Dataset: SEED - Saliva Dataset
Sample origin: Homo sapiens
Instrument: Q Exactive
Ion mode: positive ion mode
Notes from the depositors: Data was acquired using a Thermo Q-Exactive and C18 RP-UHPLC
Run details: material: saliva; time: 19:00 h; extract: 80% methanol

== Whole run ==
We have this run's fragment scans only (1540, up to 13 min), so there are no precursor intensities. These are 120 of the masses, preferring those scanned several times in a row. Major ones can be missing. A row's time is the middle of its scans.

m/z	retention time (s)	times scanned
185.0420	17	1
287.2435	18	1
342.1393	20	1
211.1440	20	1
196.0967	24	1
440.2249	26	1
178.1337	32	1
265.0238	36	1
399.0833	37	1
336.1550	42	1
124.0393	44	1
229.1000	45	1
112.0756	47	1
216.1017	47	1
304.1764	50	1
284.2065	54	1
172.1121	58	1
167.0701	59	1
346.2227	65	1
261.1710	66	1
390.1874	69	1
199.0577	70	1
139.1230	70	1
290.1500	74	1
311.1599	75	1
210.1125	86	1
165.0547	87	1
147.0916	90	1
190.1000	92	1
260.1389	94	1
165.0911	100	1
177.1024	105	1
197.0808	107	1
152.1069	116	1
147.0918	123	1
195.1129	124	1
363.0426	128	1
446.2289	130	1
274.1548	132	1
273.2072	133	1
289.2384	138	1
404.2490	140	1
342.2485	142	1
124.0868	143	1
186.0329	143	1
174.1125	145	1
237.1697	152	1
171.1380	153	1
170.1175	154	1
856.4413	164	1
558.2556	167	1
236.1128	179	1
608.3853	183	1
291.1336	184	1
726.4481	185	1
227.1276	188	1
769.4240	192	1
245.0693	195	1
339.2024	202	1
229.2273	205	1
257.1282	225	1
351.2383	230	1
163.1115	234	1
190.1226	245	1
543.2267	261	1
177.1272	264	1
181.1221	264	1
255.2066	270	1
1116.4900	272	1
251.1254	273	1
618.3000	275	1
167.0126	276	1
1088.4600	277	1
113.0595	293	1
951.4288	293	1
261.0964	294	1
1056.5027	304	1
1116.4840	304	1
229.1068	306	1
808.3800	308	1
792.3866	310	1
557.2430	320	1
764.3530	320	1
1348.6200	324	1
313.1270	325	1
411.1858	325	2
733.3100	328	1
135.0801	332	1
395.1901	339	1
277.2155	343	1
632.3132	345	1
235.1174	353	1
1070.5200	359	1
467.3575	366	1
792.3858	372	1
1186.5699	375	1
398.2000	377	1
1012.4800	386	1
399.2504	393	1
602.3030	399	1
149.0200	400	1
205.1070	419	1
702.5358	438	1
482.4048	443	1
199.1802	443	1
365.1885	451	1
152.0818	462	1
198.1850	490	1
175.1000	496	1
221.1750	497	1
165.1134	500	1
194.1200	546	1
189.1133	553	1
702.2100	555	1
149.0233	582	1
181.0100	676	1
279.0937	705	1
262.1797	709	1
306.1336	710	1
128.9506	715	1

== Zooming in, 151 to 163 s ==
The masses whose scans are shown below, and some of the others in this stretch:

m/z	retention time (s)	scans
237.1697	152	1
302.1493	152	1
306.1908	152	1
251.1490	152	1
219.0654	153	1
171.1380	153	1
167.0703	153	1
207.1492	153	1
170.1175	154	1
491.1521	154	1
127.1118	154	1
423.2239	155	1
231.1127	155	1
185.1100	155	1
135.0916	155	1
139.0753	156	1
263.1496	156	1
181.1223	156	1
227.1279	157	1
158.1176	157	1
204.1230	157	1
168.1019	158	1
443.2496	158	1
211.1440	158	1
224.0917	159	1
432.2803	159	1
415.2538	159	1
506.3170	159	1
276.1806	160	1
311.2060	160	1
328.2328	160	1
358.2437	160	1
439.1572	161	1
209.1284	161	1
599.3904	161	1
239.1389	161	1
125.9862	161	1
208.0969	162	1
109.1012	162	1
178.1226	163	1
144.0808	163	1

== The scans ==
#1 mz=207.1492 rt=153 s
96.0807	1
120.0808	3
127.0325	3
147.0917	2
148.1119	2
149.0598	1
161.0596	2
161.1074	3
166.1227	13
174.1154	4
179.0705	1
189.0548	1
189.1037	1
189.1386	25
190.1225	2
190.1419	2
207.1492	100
The ion is C12H19N2O+. Estimated probability 0.99.
Annotated peaks:
  m/z 207.1492 C12H19N2O+ (precursor)
  m/z 190.1225 C12H16NO+ (NH3 lost)
  m/z 189.1386 C12H17N2+ (H2O lost)
  m/z 174.1154 C11H14N2+•
  m/z 166.1227 C10H16NO+ (C2H3N lost)
  m/z 161.1074 C10H13N2+ (C2H6O lost)
  m/z 148.1119 C10H14N+ (C2H5NO lost)
  m/z 147.0917 C9H11N2+ (C3H8O lost)
  m/z 120.0808 C8H10N+ (C4H9NO lost)
  m/z 96.0807 C6H10N+ (C6H9NO lost)

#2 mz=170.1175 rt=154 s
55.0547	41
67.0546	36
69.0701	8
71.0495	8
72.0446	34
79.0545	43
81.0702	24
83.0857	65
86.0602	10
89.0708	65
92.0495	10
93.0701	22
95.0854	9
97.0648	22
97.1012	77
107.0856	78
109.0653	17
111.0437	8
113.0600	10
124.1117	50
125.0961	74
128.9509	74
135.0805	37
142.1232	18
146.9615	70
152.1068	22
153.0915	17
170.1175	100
The ion is C9H16NO2+. Estimated probability 0.99.
Annotated peaks:
  m/z 170.1175 C9H16NO2+ (precursor)
  m/z 153.0915 C9H13O2+ (NH3 lost)
  m/z 152.1068 C9H14NO+ (H2O lost)
  m/z 142.1232 C8H16NO+ (CO lost)
  m/z 135.0805 C9H11O+ (H2O + NH3 lost)
  m/z 125.0961 C8H13O+ (CH3NO lost)
  m/z 124.1117 C8H14N+ (CH2O2 lost)
  m/z 113.0600 C6H9O2+ (C3H7N lost)
  m/z 111.0437 C6H7O2+ (C3H9N lost)
  m/z 109.0653 C7H9O+ (C2H7NO lost)
  m/z 107.0856 C8H11+ (CH5NO2 lost)
  m/z 97.1012 C7H13+ (C2H3NO2 lost)
  m/z 97.0648 C6H9O+ (C3H7NO lost)
  m/z 95.0854 C7H11+ (C2H5NO2 lost)
  m/z 93.0701 C7H9+ (C2H7NO2 lost)
  m/z 92.0495 C6H6N+
  m/z 86.0602 C4H8NO+ (C5H8O lost)
  m/z 83.0857 C6H11+ (C3H5NO2 lost)
  m/z 81.0702 C6H9+ (C3H7NO2 lost)
  m/z 79.0545 C6H7+ (C3H9NO2 lost)
  m/z 72.0446 C3H6NO+ (C6H10O lost)
  m/z 71.0495 C4H7O+ (C5H9NO lost)
  m/z 69.0701 C5H9+ (C4H7NO2 lost)
  m/z 67.0546 C5H7+ (C4H9NO2 lost)
  m/z 55.0547 C4H7+ (C5H9NO2 lost)

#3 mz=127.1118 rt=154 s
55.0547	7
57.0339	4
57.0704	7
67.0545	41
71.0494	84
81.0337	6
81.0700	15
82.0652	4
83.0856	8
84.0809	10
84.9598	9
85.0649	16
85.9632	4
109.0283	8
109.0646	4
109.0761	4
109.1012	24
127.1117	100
Precursor loses H2O to 109.1012, C3H6 to 85.0649, C2H6O to 81.0700, C4H8 to 71.0494. By mass alone: 109.1012 C8H13+, 85.0649 C5H9O+, 84.0809 C5H10N+, 83.0856 C6H11+, 81.0700 C6H9+, 71.0494 C4H7O+, 67.0545 C5H7+, 57.0704 C4H9+, 55.0547 C4H7+.

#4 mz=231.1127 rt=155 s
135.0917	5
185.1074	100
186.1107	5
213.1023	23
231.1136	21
The ion is C13H15N2O2+. Estimated probability 1.00.
Annotated peaks:
  m/z 231.1136 C13H15N2O2+ (precursor)
  m/z 213.1023 C13H13N2O+ (H2O lost)
  m/z 185.1074 C12H13N2+ (CH2O2 lost)
  m/z 135.0917 C8H11N2+ (C5H4O2 lost)

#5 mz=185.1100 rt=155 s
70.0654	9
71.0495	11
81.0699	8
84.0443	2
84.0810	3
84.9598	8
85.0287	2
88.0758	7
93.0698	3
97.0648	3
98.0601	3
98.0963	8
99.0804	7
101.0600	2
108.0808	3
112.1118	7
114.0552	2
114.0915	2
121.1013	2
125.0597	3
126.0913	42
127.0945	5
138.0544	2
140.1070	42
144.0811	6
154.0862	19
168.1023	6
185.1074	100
By mass alone: 121.1013 C9H13+, 112.1118 C7H14N+, 108.0808 C7H10N+, 98.0963 C6H12N+, 93.0698 C7H9+, 84.0810 C5H10N+, 81.0699 C6H9+, 70.0654 C4H8N+.

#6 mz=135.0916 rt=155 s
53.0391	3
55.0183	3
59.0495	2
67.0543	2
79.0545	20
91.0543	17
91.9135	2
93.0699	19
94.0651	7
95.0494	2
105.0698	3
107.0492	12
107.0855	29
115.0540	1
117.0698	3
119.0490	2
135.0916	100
The ion is C8H11N2+. Estimated probability 0.95.
Annotated peaks:
  m/z 135.0916 C8H11N2+ (precursor)
  m/z 94.0651 C6H8N+ (C2H3N lost)
  m/z 93.0699 C7H9+ (CH2N2 lost)
  m/z 91.0543 C7H7+ (CH4N2 lost)
  m/z 79.0545 C6H7+ (C2H4N2 lost)
  m/z 67.0543 C5H7+ (C3H4N2 lost)
  m/z 53.0391 C4H5+ (C4H6N2 lost)

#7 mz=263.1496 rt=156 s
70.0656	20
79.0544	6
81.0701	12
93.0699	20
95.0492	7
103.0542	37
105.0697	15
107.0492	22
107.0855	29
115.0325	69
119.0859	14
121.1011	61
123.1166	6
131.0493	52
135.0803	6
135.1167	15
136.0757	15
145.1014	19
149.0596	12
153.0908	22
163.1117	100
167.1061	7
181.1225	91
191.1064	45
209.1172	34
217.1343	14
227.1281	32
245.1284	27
Precursor loses 2 H2O to 227.1281, 3 H2O to 209.1172. By mass alone: 136.0757 C8H10NO+, 123.1166 C9H15+, 81.0701 C6H9+, 70.0656 C4H8N+.

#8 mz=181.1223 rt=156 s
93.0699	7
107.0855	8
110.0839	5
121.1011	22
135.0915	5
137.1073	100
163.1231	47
Tentative composition C11H17O2+. Some main peaks are unassigned, so the spectrum may be mixed.

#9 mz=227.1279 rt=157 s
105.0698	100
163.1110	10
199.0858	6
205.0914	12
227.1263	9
The ion is C12H19O4+. Estimated probability 0.95.
Annotated peaks:
  m/z 227.1263 C12H19O4+ (precursor)
  m/z 163.1110 C11H15O+ (CH2O2 + H2O lost)
  m/z 105.0698 C8H9+ (C4H10O4 lost)

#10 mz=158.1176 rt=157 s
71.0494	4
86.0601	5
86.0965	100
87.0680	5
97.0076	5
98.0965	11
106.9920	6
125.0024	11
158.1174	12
The ion is C8H16NO2+. May be an in-source fragment. Estimated probability 0.92.
Annotated peaks:
  m/z 158.1174 C8H16NO2+ (precursor)
  m/z 98.0965 C6H12N+ (C2H4O2 lost)
  m/z 86.0965 C5H12N+ (C3H4O2 lost)
  m/z 86.0601 C4H8NO+ (C4H8O lost)
  m/z 71.0494 C4H7O+ (C4H9NO lost)

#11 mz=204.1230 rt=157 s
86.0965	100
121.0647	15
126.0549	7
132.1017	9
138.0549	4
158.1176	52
The ion is C9H18NO4+. Estimated probability 1.00. Class: Carboxylic acids and derivatives.
Annotated peaks:
  m/z 158.1176 C8H16NO2+ (CH2O2 lost)
  m/z 138.0549 C7H8NO2+
  m/z 132.1017 C6H14NO2+ (C3H4O2 lost)
  m/z 126.0549 C6H8NO2+
  m/z 121.0647 C8H9O+
  m/z 86.0965 C5H12N+ (C4H6O4 lost)

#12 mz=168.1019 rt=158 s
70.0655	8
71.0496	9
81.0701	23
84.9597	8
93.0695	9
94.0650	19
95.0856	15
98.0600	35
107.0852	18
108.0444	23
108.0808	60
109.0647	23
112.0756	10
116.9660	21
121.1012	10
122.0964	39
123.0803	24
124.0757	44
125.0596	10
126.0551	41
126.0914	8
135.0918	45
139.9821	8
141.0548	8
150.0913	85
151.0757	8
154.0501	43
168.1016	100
C9H14NO2+; most likely C9H13NO2 as [M+H]+. No structure assigned. Estimated probability 0.85.
Annotated peaks:
  m/z 168.1016 C9H14NO2+ (precursor)
  m/z 151.0757 C9H11O2+ (NH3 lost)
  m/z 150.0913 C9H12NO+ (H2O lost)
  m/z 126.0914 C7H12NO+ (C2H2O lost)
  m/z 126.0551 C6H8NO2+ (C3H6 lost)
  m/z 125.0596 C7H9O2+ (C2H5N lost)
  m/z 124.0757 C7H10NO+ (C2H4O lost)
  m/z 123.0803 C8H11O+ (CH3NO lost)
  m/z 122.0964 C8H12N+ (CH2O2 lost)
  m/z 112.0756 C6H10NO+ (C3H4O lost)
  m/z 109.0647 C7H9O+ (C2H5NO lost)
  m/z 108.0808 C7H10N+ (C2H4O2 lost)
  m/z 108.0444 C6H6NO+ (C3H8O lost)
  m/z 107.0852 C8H11+ (CH3NO2 lost)
  m/z 98.0600 C5H8NO+ (C4H6O lost)
  m/z 95.0856 C7H11+ (C2H3NO2 lost)
  m/z 94.0650 C6H8N+ (C3H6O2 lost)
  m/z 93.0695 C7H9+ (C2H5NO2 lost)
  m/z 81.0701 C6H9+ (C3H5NO2 lost)
  m/z 71.0496 C4H7O+ (C5H7NO lost)
  m/z 70.0655 C4H8N+ (C5H6O2 lost)
Chance of each structure for C9H13NO2 [M+H]+:
  16% Azaspirodecanedione, O=C1CC2(CCCC2)CC(=O)N1
  3% 1-(4-hydroxy-2,6-dimethyl-5,6-dihydropyridin-3-yl)ethanone, CC(=O)C1=C(O)CC(C)N=C1C
  81% not listed

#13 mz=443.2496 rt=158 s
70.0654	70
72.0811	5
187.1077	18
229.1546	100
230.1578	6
C20H35N4O7+; most likely C20H34N4O7 as [M+H]+. No structure assigned. Estimated probability 1.00.
Annotated peaks:
  m/z 229.1546 C11H21N2O3+
  m/z 187.1077 C8H15N2O3+
  m/z 72.0811 C4H10N+
  m/z 70.0654 C4H8N+
Chance of each structure for C20H34N4O7 [M+H]+:
  7% CC(C)CC(NC(=O)C1CCCN1C(=O)C(NC(=O)C(N)CC(=O)O)C(C)C)C(=O)O (in silico)
  4% CCC(C)C(NC(=O)C1CCCN1C(=O)C(NC(=O)C(N)CC(=O)O)C(C)C)C(=O)O (in silico)
  89% not listed

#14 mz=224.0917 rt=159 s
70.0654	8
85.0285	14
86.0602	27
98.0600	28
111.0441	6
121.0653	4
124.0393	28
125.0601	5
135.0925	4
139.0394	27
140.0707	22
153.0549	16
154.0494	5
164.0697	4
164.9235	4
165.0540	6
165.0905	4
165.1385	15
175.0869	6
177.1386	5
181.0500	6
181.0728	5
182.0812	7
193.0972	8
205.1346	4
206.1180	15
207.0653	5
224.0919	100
C11H14NO4+; most likely C11H13NO4 as [M+H]+. No structure assigned. Estimated probability 0.84.
Annotated peaks:
  m/z 224.0919 C11H14NO4+ (precursor)
  m/z 207.0653 C11H11O4+ (NH3 lost)
  m/z 182.0812 C9H12NO3+ (C2H2O lost)
  m/z 181.0728 C9H11NO3+•
  m/z 181.0500 C9H9O4+ (C2H5N lost)
  m/z 165.0905 C10H13O2+ (CHNO2 lost)
  m/z 165.0540 C9H9O3+ (C2H5NO lost)
  m/z 164.0697 C9H10NO2+ (C2H4O2 lost)
  m/z 154.0494 C7H8NO3+ (C4H6O lost)
  m/z 153.0549 C8H9O3+ (C3H5NO lost)
  m/z 140.0707 C7H10NO2+ (C4H4O2 lost)
  m/z 139.0394 C7H7O3+ (C4H7NO lost)
  m/z 125.0601 C7H9O2+ (C4H5NO2 lost)
  m/z 124.0393 C6H6NO2+ (C5H8O2 lost)
  m/z 121.0653 C8H9O+ (C3H5NO3 lost)
  m/z 111.0441 C6H7O2+ (C5H7NO2 lost)
  m/z 98.0600 C5H8NO+ (C6H6O3 lost)
  m/z 86.0602 C4H8NO+ (C7H6O3 lost)
  m/z 85.0285 C4H5O2+ (C7H9NO2 lost)
  m/z 70.0654 C4H8N+ (C7H6O4 lost)
Chance of each structure for C11H13NO4 [M+H]+:
  19% Cc1cc(O)c(CN2CCCC2=O)c(=O)o1
  15% CC1=CC(=O)C(C(=O)C=CN(C)C)C(=O)O1
  66% not listed

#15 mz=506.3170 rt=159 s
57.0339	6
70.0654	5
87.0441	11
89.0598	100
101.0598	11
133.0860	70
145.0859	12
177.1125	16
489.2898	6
C21H48NO12+; most likely C21H44O12 as [M+NH4]+. No structure assigned. Estimated probability 0.99.
Annotated peaks:
  m/z 489.2898 C21H45O12+ (NH3 lost)
  m/z 177.1125 C8H17O4+
  m/z 145.0859 C7H13O3+
  m/z 133.0860 C6H13O3+
  m/z 101.0598 C5H9O2+
  m/z 89.0598 C4H9O2+
  m/z 87.0441 C4H7O2+
  m/z 57.0339 C3H5O+
Chance of each structure for C21H44O12 [M+NH4]+:
  6% OCCOCCOCCOCCOCCOCC(O)COCCOCCOCCOCCO (in silico)
  6% OCCOCCOCCOCCOCCOCCOCC(O)COCCOCCOCCO (in silico)
  88% not listed

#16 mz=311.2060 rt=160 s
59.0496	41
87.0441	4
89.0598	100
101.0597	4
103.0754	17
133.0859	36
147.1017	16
C14H31O7+; most likely C14H30O7 as [M+H]+. No structure assigned. Estimated probability 0.99. Class: Organooxygen compounds.
Annotated peaks:
  m/z 147.1017 C7H15O3+ (C7H16O4 lost)
  m/z 133.0859 C6H13O3+ (C8H18O4 lost)
  m/z 103.0754 C5H11O2+
  m/z 101.0597 C5H9O2+
  m/z 89.0598 C4H9O2+
  m/z 87.0441 C4H7O2+
  m/z 59.0496 C3H7O+
Chance of each structure for C14H30O7 [M+H]+:
  8% CC(O)COC(C)COCCOCCOCCOCCO (in silico)
  7% CC(CO)OCC(C)OCCOCCOCCOCCO (in silico)
  3% CC(O)COCCOCCOCCOCCOCC(C)O (in silico)
  82% not listed

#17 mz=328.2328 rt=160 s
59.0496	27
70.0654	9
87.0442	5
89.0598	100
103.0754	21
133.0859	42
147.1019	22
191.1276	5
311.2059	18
Appears at about the same time as scan 16, and together they fit one molecule, C14H30O7, as [M+H]+ there and [M+NH4]+ here. Tentatively COCCOCCOCCOCCOCCOCCOC (C14H30O7, [M+NH4]+). Estimated probability 0.59. Class: Organooxygen compounds.
Annotated peaks:
  m/z 311.2059 C14H31O7+ (NH3 lost)
  m/z 147.1019 C7H15O3+
  m/z 133.0859 C6H13O3+
  m/z 103.0754 C5H11O2+
  m/z 89.0598 C4H9O2+
  m/z 87.0442 C4H7O2+
  m/z 59.0496 C3H7O+
Chance of each structure for C14H30O7 [M+NH4]+:
  59% COCCOCCOCCOCCOCCOCCOC
  41% not listed

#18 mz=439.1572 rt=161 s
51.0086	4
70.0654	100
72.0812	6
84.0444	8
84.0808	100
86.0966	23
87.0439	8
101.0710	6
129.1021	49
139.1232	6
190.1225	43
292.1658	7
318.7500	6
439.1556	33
By mass alone: 139.1232 C8H15N2+, 129.1021 C6H13N2O+, 101.0710 C4H9N2O+, 87.0439 C4H7O2+, 86.0966 C5H12N+, 84.0808 C5H10N+, 84.0444 C4H6NO+, 72.0812 C4H10N+, 70.0654 C4H8N+. Ranked ion formulas (unconfirmed): C17H23N6O8+ 0.24.

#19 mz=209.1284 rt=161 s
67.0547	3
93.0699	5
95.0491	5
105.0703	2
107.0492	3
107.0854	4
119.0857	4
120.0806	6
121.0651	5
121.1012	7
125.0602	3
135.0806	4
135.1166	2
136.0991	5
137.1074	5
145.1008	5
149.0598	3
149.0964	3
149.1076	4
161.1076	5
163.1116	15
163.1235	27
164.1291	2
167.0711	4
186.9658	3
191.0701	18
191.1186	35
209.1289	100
The ion is C11H17N2O2+. Estimated probability 0.99.
Annotated peaks:
  m/z 209.1289 C11H17N2O2+ (precursor)
  m/z 191.1186 C11H15N2O+ (H2O lost)
  m/z 163.1235 C10H15N2+ (CH2O2 lost)
  m/z 161.1076 C10H13N2+ (CH4O2 lost)
  m/z 149.1076 C9H13N2+ (C2H4O2 lost)
  m/z 149.0964 C10H13O+ (CH4N2O lost)
  m/z 149.0598 C9H9O2+ (C2H8N2 lost)
  m/z 137.1074 C8H13N2+ (C3H4O2 lost)
  m/z 136.0991 C8H12N2+•
  m/z 135.1166 C10H15+ (CH2N2O2 lost)
  m/z 135.0806 C9H11O+ (C2H6N2O lost)
  m/z 125.0602 C7H9O2+ (C4H8N2 lost)
  m/z 121.1012 C9H13+ (C2H4N2O2 lost)
  m/z 121.0651 C8H9O+ (C3H8N2O lost)
  m/z 120.0806 C8H10N+ (C3H7NO2 lost)
  m/z 119.0857 C9H11+ (C2H6N2O2 lost)
  m/z 107.0854 C8H11+ (C3H6N2O2 lost)
  m/z 107.0492 C7H7O+ (C4H10N2O lost)
  m/z 105.0703 C8H9+ (C3H8N2O2 lost)
  m/z 95.0491 C6H7O+ (C5H10N2O lost)
  m/z 93.0699 C7H9+ (C4H8N2O2 lost)
  m/z 67.0547 C5H7+ (C6H10N2O2 lost)

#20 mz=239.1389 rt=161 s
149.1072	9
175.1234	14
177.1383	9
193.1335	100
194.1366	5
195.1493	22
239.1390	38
C12H19N2O3+; most likely C12H18N2O3 as [M+H]+. No structure assigned. Estimated probability 0.84.
Annotated peaks:
  m/z 239.1390 C12H19N2O3+ (precursor)
  m/z 195.1493 C11H19N2O+ (CO2 lost)
  m/z 193.1335 C11H17N2O+ (CH2O2 lost)
  m/z 177.1383 C11H17N2+ (CH2O3 lost)
  m/z 175.1234 C11H15N2+ (CH2O2 + H2O lost)
  m/z 149.1072 C9H13N2+ (C3H6O3 lost)

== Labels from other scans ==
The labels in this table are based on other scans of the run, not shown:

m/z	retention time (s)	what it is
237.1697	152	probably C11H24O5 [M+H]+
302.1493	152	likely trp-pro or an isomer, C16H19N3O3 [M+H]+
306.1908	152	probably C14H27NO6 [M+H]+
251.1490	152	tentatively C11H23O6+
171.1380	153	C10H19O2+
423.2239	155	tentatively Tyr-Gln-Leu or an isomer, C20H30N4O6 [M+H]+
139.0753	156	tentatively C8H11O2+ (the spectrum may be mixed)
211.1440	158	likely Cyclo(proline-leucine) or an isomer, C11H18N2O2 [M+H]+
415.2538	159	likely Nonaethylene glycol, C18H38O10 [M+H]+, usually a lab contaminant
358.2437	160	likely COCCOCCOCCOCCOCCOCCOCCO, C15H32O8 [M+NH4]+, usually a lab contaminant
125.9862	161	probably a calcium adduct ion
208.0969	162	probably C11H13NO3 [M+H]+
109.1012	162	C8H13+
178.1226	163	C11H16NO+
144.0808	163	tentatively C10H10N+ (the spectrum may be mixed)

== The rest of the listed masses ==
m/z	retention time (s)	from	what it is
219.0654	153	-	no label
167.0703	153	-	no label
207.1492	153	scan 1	C12H19N2O+
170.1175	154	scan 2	C9H16NO2+
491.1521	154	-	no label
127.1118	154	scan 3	no label
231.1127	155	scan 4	C13H15N2O2+
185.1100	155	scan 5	no label
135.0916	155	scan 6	C8H11N2+
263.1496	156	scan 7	no label
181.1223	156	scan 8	tentatively C11H17O2+ (the spectrum may be mixed)
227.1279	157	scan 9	C12H19O4+
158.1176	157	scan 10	probably C8H16NO2+
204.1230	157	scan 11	C9H18NO4+
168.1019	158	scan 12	probably C9H13NO2 [M+H]+
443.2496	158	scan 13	probably C20H34N4O7 [M+H]+
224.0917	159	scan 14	probably C11H13NO4 [M+H]+
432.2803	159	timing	probably [M+NH4]+ of the molecule that gives 415.2538 (likely Nonaethylene glycol), usually a lab contaminant
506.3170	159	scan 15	probably C21H44O12 [M+NH4]+, in a PEG-type series, so probably a contaminant
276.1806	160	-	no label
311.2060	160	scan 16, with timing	probably [M+H]+ of the molecule that gives 328.2328 (tentatively COCCOCCOCCOCCOCCOCCOC), usually a lab contaminant
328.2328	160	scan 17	tentatively COCCOCCOCCOCCOCCOCCOC, C14H30O7 [M+NH4]+, usually a lab contaminant
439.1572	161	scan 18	no label
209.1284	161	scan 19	C11H17N2O2+
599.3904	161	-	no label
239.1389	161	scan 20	probably C12H18N2O3 [M+H]+

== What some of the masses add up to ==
- At 159 s, 2 masses probably come from one molecule, likely Nonaethylene glycol (C18H38O10), usually a lab contaminant: 415.2538 [M+H]+ and 432.2803 [M+NH4]+.
- At 160 s, 2 masses probably come from one molecule, tentatively COCCOCCOCCOCCOCCOCCOC (C14H30O7), usually a lab contaminant: 328.2328 [M+NH4]+ and 311.2060 [M+H]+.